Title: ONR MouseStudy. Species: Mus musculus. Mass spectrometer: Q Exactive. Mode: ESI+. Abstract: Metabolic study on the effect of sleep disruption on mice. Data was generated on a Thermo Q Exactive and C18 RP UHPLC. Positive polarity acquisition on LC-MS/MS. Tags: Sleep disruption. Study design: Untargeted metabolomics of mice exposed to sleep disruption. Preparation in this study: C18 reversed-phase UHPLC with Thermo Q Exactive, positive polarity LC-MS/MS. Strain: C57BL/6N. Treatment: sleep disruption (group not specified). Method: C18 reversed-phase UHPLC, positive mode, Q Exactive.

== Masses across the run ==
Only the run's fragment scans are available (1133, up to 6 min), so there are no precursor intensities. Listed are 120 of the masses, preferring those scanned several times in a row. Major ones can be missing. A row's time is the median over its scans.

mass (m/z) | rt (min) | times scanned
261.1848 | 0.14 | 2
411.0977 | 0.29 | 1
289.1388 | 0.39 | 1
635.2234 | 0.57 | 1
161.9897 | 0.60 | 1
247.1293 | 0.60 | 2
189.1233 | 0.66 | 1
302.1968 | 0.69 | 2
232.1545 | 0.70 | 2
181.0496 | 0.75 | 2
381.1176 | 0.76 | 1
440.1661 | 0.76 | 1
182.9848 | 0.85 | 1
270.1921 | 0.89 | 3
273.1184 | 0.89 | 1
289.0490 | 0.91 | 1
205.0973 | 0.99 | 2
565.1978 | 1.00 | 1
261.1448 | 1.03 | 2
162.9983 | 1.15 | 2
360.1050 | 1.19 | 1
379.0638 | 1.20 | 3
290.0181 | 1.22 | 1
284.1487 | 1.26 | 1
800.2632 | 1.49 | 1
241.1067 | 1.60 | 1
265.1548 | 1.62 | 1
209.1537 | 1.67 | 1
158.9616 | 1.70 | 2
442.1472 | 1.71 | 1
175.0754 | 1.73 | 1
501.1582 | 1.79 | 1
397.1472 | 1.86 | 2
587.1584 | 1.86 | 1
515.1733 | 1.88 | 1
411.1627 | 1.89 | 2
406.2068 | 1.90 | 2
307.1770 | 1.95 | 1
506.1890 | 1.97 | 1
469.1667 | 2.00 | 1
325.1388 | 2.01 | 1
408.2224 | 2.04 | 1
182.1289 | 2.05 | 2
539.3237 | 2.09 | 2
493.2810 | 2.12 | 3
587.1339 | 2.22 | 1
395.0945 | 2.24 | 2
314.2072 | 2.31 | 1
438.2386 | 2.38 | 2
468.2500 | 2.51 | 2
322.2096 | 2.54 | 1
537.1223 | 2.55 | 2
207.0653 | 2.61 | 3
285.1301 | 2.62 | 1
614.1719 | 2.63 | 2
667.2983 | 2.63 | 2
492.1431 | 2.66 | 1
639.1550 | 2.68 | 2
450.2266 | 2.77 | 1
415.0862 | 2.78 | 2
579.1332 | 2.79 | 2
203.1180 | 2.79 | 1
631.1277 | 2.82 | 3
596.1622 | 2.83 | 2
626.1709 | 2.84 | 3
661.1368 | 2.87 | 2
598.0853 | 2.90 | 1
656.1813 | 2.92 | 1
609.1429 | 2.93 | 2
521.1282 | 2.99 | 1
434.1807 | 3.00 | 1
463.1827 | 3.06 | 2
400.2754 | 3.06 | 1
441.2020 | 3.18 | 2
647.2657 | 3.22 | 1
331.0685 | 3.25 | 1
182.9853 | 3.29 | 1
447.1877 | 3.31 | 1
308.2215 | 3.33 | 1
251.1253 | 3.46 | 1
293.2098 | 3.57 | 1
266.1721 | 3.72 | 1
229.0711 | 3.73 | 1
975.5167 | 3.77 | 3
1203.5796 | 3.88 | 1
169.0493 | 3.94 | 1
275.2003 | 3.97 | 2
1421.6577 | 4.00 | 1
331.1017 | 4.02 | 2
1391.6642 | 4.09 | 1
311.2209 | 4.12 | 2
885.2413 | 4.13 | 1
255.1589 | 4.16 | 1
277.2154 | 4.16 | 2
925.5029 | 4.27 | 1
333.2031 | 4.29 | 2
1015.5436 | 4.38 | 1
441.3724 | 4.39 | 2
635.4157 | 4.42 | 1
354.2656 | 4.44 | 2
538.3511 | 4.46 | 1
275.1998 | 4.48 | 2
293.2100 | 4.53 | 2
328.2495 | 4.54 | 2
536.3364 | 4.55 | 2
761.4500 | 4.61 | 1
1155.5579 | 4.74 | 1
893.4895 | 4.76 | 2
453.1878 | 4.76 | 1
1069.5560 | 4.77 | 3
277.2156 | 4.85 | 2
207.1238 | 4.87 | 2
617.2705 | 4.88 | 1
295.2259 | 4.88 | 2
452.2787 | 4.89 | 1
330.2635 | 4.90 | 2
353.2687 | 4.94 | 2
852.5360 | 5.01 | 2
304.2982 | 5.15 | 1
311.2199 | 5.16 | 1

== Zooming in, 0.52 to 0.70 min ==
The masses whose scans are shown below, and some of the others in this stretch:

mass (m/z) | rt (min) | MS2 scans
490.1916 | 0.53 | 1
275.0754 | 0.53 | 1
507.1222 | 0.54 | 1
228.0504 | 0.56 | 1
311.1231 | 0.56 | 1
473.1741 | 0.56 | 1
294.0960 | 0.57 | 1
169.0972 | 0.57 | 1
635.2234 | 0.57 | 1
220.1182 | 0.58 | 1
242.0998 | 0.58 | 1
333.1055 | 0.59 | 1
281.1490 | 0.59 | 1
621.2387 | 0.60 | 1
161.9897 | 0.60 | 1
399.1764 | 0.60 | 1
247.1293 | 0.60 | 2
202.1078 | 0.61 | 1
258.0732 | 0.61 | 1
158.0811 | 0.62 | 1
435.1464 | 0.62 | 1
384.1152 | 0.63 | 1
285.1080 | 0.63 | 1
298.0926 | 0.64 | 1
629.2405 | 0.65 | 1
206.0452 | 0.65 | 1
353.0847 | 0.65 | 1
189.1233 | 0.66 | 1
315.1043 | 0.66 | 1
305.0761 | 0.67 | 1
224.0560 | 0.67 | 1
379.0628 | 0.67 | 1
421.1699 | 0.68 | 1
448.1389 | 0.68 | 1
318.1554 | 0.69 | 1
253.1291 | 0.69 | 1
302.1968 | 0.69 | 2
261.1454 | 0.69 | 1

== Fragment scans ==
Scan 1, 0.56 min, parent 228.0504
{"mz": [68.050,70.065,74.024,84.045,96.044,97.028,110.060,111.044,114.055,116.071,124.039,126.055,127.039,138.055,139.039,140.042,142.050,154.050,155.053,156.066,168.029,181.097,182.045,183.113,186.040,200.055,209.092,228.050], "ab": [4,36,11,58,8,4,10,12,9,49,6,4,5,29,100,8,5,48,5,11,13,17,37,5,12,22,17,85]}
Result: Ion formula probably C9H10NO6+.
Peaks: m/z 228.050 precursor; m/z 200.055 C8H10NO5+; m/z 186.040 C7H8NO5+; m/z 182.045 C8H8NO4+; m/z 168.029 C7H6NO4+; m/z 156.066 C7H10NO3+; m/z 154.050 C7H8NO3+; m/z 142.050 C6H8NO3+; m/z 139.039 C7H7O3+; m/z 138.055 C7H8NO2+; m/z 127.039 C6H7O3+; m/z 126.055 C6H8NO2+; m/z 124.039 C6H6NO2+; m/z 114.055 C5H8NO2+; m/z 111.044 C6H7O2+; m/z 110.060 C6H8NO+; m/z 97.028 C5H5O2+; m/z 96.044 C5H6NO+; m/z 84.045 C4H6NO+; m/z 74.024 C2H4NO2+; m/z 68.050 C4H6N+

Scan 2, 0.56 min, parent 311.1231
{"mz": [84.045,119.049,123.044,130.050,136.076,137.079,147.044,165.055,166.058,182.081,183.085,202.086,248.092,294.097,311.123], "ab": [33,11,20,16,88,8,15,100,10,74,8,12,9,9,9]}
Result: C14H18N2O6, seen as [M+H]+. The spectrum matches Glutamyltyrosine, NC(CCC(O)=NC(Cc1ccc(O)cc1)C(=O)O)C(=O)O (MSI level 2).
Peaks: m/z 311.123 precursor; m/z 294.097 C14H16NO6+; m/z 248.092 C13H14NO4+; m/z 202.086 C12H12NO2+; m/z 182.081 C9H12NO3+; m/z 165.055 C9H9O3+ from *C(Cc1ccc(O)cc1)C(=O)O; m/z 147.044 C9H7O2+; m/z 136.076 C8H10NO+ tyrosine immonium; m/z 130.050 C5H8NO3+; m/z 123.044 C7H7O2+; m/z 119.049 C8H7O+; m/z 84.045 C4H6NO+

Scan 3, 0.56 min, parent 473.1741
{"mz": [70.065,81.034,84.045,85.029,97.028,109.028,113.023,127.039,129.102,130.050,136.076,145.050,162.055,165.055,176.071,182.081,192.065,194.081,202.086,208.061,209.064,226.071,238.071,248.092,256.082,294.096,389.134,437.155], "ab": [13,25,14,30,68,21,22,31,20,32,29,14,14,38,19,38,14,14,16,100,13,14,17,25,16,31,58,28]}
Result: Likely formula C20H28N2O11 ([M+H]+, ion C20H29N2O11+).
Chance of each structure for C20H28N2O11 [M+H]+: O=C(CCC(NCC(=O)C(O)C(O)C(O)CO)C(=O)O)NC(Cc1ccc(O)cc1)C(=O)O (in silico): 0.12; none of these: 0.88
Peaks: m/z 437.155 C20H25N2O9+; m/z 389.134 C19H21N2O7+; m/z 294.096 C14H16NO6+; m/z 256.082 C11H14NO6+; m/z 248.092 C13H14NO4+; m/z 238.071 C11H12NO5+; m/z 226.071 C10H12NO5+; m/z 208.061 C10H10NO4+; m/z 202.086 C12H12NO2+; m/z 194.081 C10H12NO3+; m/z 192.065 C10H10NO3+; m/z 182.081 C9H12NO3+; m/z 176.071 C10H10NO2+; m/z 165.055 C9H9O3+; m/z 162.055 C9H8NO2+; m/z 145.050 C6H9O4+; m/z 136.076 C8H10NO+; m/z 130.050 C5H8NO3+; m/z 129.102 C6H13N2O+; m/z 127.039 C6H7O3+; m/z 113.023 C5H5O3+; m/z 109.028 C6H5O2+; m/z 97.028 C5H5O2+; m/z 85.029 C4H5O2+; m/z 84.045 C4H6NO+; m/z 81.034 C5H5O+; m/z 70.065 C4H8N+

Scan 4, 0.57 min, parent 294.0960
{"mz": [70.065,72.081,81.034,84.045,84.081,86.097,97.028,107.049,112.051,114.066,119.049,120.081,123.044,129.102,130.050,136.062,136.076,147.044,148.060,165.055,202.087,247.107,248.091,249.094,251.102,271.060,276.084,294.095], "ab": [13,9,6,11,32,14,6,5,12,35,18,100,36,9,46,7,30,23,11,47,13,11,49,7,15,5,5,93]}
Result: Appears at about the same time as scan 2, and together they fit one molecule, C14H18N2O6, as [M+H]+ there and [M+H-NH3]+ here. So this ion is probably C14H16NO6+.
Peaks: m/z 294.095 precursor; m/z 248.091 C13H14NO4+; m/z 202.087 C12H12NO2+; m/z 165.055 C9H9O3+; m/z 148.060 C5H10NO4+; m/z 147.044 C9H7O2+; m/z 136.076 C8H10NO+; m/z 130.050 C5H8NO3+; m/z 123.044 C7H7O2+; m/z 120.081 C8H10N+; m/z 119.049 C8H7O+; m/z 107.049 C7H7O+; m/z 97.028 C5H5O2+; m/z 84.081 C5H10N+; m/z 84.045 C4H6NO+; m/z 81.034 C5H5O+; m/z 72.081 C4H10N+; m/z 70.065 C4H8N+

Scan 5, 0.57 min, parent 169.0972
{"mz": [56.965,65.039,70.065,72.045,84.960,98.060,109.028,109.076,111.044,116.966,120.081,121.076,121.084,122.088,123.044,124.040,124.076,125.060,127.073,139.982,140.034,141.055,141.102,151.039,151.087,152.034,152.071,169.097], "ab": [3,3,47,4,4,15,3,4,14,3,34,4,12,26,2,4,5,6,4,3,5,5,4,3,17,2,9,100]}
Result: Likely formula C8H12N2O2 ([M+H]+, ion C8H13N2O2+). Class: Carboxylic acids and derivatives.
Chance of each structure for C8H12N2O2 [M+H]+: Cyclo(-Ala-Pro), CC1N=C(O)C2CCCN2C1=O: 0.48; none of these: 0.52
Peaks: m/z 169.097 precursor; m/z 152.071 C8H10NO2+; m/z 151.087 C8H11N2O+; m/z 141.102 C7H13N2O+; m/z 125.060 C7H9O2+; m/z 124.076 C7H10NO+; m/z 124.040 C6H6NO2+; m/z 123.044 C7H7O2+; m/z 121.076 C7H9N2+; m/z 111.044 C6H7O2+; m/z 109.076 C6H9N2+; m/z 109.028 C6H5O2+; m/z 98.060 C5H8NO+; m/z 72.045 C3H6NO+; m/z 70.065 C4H8N+; m/z 65.039 C5H5+

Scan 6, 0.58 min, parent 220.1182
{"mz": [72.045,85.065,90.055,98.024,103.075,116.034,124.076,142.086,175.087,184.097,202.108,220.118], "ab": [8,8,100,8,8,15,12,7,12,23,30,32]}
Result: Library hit: pantothenic acid; C9H17NO5; [M+H]+; CC(C)(CO)C(O)C(=O)NCCC(=O)O.
Peaks: m/z 220.118 precursor; m/z 202.108 C9H16NO4+; m/z 184.097 C9H14NO3+; m/z 142.086 C7H12NO2+; m/z 124.076 C7H10NO+; m/z 116.034 C4H6NO3+ from *C(=O)NCCC(=O)O; m/z 103.075 C5H11O2+ from *C(O)C(C)(C)CO; m/z 98.024 C4H4NO2+; m/z 90.055 C3H8NO2+; m/z 85.065 C5H9O+; m/z 72.045 C3H6NO+

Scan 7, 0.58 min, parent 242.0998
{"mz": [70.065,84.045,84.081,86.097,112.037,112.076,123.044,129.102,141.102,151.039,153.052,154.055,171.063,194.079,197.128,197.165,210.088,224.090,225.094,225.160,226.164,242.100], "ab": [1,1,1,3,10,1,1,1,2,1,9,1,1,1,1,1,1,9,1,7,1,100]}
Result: Appears at about the same time as scan 6, and the two masses fit one molecule, C9H17NO5, as [M+H]+ there and [M+Na]+ here. Likely pantothenic acid, CC(C)(CO)C(O)C(=O)NCCC(=O)O (C9H17NO5, [M+Na]+).
Chance of each structure for C9H17NO5 [M+Na]+: pantothenic acid, CC(C)(CO)C(O)C(=O)NCCC(=O)O: 0.80; none of these: 0.20
Peaks: m/z 242.100 precursor; m/z 224.090 C9H15NNaO4+; m/z 194.079 C8H13NNaO3+; m/z 171.063 C6H12NaO4+; m/z 153.052 C6H10NaO3+; m/z 151.039 C8H7O3+; m/z 123.044 C7H7O2+; m/z 112.076 C6H10NO+; m/z 112.037 C3H7NNaO2+; m/z 86.097 C5H12N+; m/z 84.081 C5H10N+; m/z 84.045 C4H6NO+; m/z 70.065 C4H8N+

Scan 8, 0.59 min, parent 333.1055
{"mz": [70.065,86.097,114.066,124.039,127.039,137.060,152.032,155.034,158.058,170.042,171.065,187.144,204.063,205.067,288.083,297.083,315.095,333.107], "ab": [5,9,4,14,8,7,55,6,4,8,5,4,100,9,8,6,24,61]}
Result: Appears at about the same time as scan 2, and the two masses fit one molecule, C14H18N2O6, as [M+H]+ there and [M+Na]+ here. [M+Na]+ of C14H18N2O6; a weak lead is Glutamyltyrosine, NC(CCC(=O)NC(Cc1ccc(O)cc1)C(=O)O)C(=O)O or something close to it. Class: Carboxylic acids and derivatives.
Chance of each structure for C14H18N2O6 [M+Na]+: Glutamyltyrosine, NC(CCC(=O)NC(Cc1ccc(O)cc1)C(=O)O)C(=O)O: 0.12; NC(CCC(=O)OC(=O)C(N)Cc1ccc(O)cc1)C(=O)O: 0.06; none of these: 0.82
Peaks: m/z 333.107 precursor; m/z 315.095 C14H16N2NaO5+; m/z 288.083 C13H15NNaO5+; m/z 204.063 C9H11NNaO3+; m/z 171.065 C8H11O4+; m/z 170.042 C5H9NNaO4+; m/z 158.058 C8H9NNaO+; m/z 155.034 C7H7O4+; m/z 152.032 C5H7NNaO3+; m/z 137.060 C8H9O2+; m/z 127.039 C6H7O3+; m/z 124.039 C6H6NO2+; m/z 86.097 C5H12N+; m/z 70.065 C4H8N+

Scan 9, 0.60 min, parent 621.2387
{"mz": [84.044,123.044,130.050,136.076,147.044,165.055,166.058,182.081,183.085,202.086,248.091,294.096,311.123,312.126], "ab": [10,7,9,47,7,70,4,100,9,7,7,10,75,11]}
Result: Appears at about the same time as scan 2, and together they fit one molecule, C14H18N2O6, as [M+H]+ there and [2M+H]+ here. The ion is then C28H37N4O12+.
Peaks: m/z 311.123 C14H19N2O6+; m/z 294.096 C14H16NO6+; m/z 248.091 C13H14NO4+; m/z 202.086 C12H12NO2+; m/z 182.081 C9H12NO3+; m/z 165.055 C9H9O3+; m/z 147.044 C9H7O2+; m/z 136.076 C8H10NO+; m/z 130.050 C5H8NO3+; m/z 123.044 C7H7O2+; m/z 84.044 C4H6NO+

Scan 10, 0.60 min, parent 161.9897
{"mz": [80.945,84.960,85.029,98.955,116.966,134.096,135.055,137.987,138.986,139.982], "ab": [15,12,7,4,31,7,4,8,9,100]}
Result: No annotation.

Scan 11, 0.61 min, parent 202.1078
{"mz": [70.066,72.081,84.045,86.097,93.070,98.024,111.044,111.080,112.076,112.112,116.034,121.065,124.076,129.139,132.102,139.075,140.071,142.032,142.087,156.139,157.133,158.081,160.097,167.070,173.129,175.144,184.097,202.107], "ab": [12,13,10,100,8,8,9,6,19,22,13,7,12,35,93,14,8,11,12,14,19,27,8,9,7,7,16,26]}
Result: Likely formula C9H15NO4 ([M+H]+, ion C9H16NO4+).
Peaks: m/z 202.107 precursor; m/z 184.097 C9H14NO3+; m/z 167.070 C9H11O3+; m/z 160.097 C7H14NO3+; m/z 158.081 C7H12NO3+; m/z 142.087 C7H12NO2+; m/z 140.071 C7H10NO2+; m/z 139.075 C8H11O2+; m/z 132.102 C6H14NO2+; m/z 124.076 C7H10NO+; m/z 121.065 C8H9O+; m/z 116.034 C4H6NO3+; m/z 112.112 C7H14N+; m/z 112.076 C6H10NO+; m/z 111.080 C7H11O+; m/z 111.044 C6H7O2+; m/z 98.024 C4H4NO2+; m/z 93.070 C7H9+; m/z 86.097 C5H12N+; m/z 84.045 C4H6NO+; m/z 72.081 C4H10N+; m/z 70.066 C4H8N+

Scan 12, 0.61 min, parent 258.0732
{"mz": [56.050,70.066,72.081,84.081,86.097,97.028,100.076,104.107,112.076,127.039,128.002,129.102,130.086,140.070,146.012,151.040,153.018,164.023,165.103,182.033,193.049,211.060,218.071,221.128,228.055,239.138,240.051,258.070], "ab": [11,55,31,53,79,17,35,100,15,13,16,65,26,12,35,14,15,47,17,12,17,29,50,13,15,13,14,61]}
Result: Elutes with scan 6, and the two masses fit one molecule, C9H17NO5, as [M+H]+ there and [M+K]+ here. From this scan alone: Low-mass fragments fit 130.086 C6H12NO2+, 104.107 C5H14NO+, 86.097 C5H12N+, 84.081 C5H10N+, 72.081 C4H10N+, 70.066 C4H8N+, 56.050 C3H6N+.

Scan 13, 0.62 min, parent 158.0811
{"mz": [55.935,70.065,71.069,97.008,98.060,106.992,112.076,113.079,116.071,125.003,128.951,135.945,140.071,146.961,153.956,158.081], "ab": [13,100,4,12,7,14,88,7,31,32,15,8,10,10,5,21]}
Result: Likely N-acetylproline, CC(=O)N1CCCC1C(=O)O (C7H11NO3, [M+H]+).
Chance of each structure for C7H11NO3 [M+H]+: N-acetylproline, CC(=O)N1CCCC1C(=O)O: 0.71; none of these: 0.29
Peaks: m/z 158.081 precursor; m/z 140.071 C7H10NO2+; m/z 116.071 C5H10NO2+; m/z 112.076 C6H10NO+; m/z 98.060 C5H8NO+; m/z 70.065 C4H8N+ pyrrolinium (proline/pyrrolidine immonium)

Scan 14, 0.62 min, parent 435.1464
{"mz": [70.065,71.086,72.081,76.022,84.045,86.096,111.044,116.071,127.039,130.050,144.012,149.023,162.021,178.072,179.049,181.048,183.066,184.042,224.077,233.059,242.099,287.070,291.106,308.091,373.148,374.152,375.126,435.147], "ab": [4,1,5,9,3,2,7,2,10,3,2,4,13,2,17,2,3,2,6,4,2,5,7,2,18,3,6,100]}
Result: Tentative formulas, best first: C14H31N2O9S2+, score 0.32. Losses from the precursor: C2H4O2 to 375.126. Low-mass fragments fit 130.050 C5H8NO3+, 116.071 C5H10NO2+, 86.096 C5H12N+, 84.045 C4H6NO+, 72.081 C4H10N+, 71.086 C5H11+, 70.065 C4H8N+.

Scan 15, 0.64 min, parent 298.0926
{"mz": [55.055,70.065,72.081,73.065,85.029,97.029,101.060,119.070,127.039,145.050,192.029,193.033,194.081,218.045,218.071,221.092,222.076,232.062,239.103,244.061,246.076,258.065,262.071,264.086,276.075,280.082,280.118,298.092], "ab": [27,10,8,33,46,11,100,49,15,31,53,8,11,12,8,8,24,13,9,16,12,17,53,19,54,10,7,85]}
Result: Likely formula C13H15NO7 ([M+H]+, ion C13H16NO7+). This scan alone may not settle the call.
Peaks: m/z 298.092 precursor; m/z 280.082 C13H14NO6+; m/z 262.071 C13H12NO5+; m/z 244.061 C13H10NO4+; m/z 232.062 C12H10NO4+; m/z 222.076 C11H12NO4+; m/z 218.045 C11H8NO4+; m/z 194.081 C10H12NO3+; m/z 192.029 C9H6NO4+; m/z 145.050 C6H9O4+; m/z 127.039 C6H7O3+; m/z 119.070 C5H11O3+; m/z 101.060 C5H9O2+; m/z 97.029 C5H5O2+; m/z 85.029 C4H5O2+; m/z 73.065 C4H9O+; m/z 72.081 C4H10N+; m/z 70.065 C4H8N+; m/z 55.055 C4H7+

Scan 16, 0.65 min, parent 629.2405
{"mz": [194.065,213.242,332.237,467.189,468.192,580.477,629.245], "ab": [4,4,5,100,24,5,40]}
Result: Likely formula C27H42O15 ([M+Na]+, ion C27H42NaO15+). This scan alone may not settle the call.
Peaks: m/z 629.245 precursor; m/z 467.189 C21H32NaO10+

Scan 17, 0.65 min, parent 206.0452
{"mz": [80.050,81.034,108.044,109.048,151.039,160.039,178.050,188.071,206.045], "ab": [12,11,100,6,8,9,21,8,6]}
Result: Ion formula C10H8NO4+; adduct and structure open.
Peaks: m/z 206.045 precursor; m/z 178.050 C9H8NO3+; m/z 160.039 C9H6NO2+; m/z 151.039 C8H7O3+; m/z 108.044 C6H6NO+; m/z 81.034 C5H5O+

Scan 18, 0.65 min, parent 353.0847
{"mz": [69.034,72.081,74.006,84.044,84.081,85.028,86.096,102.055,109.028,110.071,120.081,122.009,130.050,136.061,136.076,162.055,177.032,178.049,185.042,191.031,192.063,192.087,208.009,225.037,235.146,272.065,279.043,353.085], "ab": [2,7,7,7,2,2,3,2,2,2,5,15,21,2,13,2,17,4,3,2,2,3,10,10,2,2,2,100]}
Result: Tentative formulas, best first: C10H18N4O8P+, score 0.16. Low-mass fragments fit 130.050 C5H8NO3+, 120.081 C8H10N+, 110.071 C5H8N3+, 102.055 C4H8NO2+, 86.096 C5H12N+, 85.028 C4H5O2+, 84.081 C5H10N+, 84.044 C4H6NO+, 72.081 C4H10N+, 69.034 C4H5O+.

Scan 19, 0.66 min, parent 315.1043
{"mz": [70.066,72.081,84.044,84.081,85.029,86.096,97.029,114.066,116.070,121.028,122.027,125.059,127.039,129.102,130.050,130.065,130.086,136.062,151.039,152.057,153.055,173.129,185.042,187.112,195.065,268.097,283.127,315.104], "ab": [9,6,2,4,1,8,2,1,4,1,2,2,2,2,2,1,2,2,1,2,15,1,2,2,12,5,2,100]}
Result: Low-mass fragments fit 130.050 C5H8NO3+, 127.039 C6H7O3+, 116.070 C5H10NO2+, 114.066 C4H8N3O+, 97.029 C5H5O2+, 86.096 C5H12N+, 85.029 C4H5O2+, 84.081 C5H10N+, 84.044 C4H6NO+, 72.081 C4H10N+, 70.066 C4H8N+.

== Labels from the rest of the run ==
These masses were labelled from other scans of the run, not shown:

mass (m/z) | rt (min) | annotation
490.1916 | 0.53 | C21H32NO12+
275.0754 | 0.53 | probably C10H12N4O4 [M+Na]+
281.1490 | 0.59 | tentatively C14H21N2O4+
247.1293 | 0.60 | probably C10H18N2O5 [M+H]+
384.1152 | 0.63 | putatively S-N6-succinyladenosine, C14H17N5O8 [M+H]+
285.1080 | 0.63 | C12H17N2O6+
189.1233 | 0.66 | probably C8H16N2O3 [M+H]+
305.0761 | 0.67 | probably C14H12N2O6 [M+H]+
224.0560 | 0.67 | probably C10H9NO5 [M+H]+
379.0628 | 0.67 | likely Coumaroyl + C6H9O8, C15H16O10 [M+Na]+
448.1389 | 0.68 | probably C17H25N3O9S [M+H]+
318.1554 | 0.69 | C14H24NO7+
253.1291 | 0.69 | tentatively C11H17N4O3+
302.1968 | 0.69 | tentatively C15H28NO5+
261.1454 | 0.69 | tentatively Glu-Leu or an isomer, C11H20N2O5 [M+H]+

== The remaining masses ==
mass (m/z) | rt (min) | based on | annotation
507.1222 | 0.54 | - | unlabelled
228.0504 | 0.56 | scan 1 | tentatively C9H10NO6+
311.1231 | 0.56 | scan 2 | putatively Glutamyltyrosine, C14H18N2O6 [M+H]+
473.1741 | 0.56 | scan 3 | probably C20H28N2O11 [M+H]+
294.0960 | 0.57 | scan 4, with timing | probably [M+H-NH3]+ of the molecule that gives 311.1231 (putatively Glutamyltyrosine)
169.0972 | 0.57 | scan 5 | probably C8H12N2O2 [M+H]+
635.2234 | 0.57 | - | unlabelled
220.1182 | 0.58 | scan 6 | putatively pantothenic acid, C9H17NO5 [M+H]+
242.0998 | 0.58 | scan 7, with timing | probably [M+Na]+ of the molecule that gives 220.1182 (putatively pantothenic acid)
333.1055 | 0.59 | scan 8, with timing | probably [M+Na]+ of the molecule that gives 311.1231 (putatively Glutamyltyrosine)
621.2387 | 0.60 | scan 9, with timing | probably [2M+H]+ of the molecule that gives 311.1231 (putatively Glutamyltyrosine)
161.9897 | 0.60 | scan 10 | unlabelled
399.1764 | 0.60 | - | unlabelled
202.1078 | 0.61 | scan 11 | probably C9H15NO4 [M+H]+
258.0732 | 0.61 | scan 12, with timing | probably [M+K]+ of the molecule that gives 220.1182 (putatively pantothenic acid)
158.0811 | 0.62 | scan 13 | likely N-acetylproline, C7H11NO3 [M+H]+
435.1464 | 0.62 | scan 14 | unlabelled
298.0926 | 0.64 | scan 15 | probably C13H15NO7 [M+H]+
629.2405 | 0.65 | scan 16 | probably C27H42O15 [M+Na]+
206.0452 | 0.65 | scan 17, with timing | probably [M+H-H2O]+ of the molecule that gives 224.0560 (C10H9NO5)
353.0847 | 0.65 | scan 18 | unlabelled
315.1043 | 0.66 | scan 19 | unlabelled
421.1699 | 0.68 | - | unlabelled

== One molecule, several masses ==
- At 0.56 min, 4 masses probably come from one molecule, putatively Glutamyltyrosine (C14H18N2O6): 311.1231 [M+H]+, 333.1055 [M+Na]+, 621.2387 [2M+H]+ and 294.0960 [M+H-NH3]+.
- At 0.58 min, 3 masses probably come from one molecule, putatively pantothenic acid (C9H17NO5): 220.1182 [M+H]+, 242.0998 [M+Na]+ and 258.0732 [M+K]+.
- At 0.67 min, 2 masses probably come from one molecule, C10H9NO5: 224.0560 [M+H]+ and 206.0452 [M+H-H2O]+.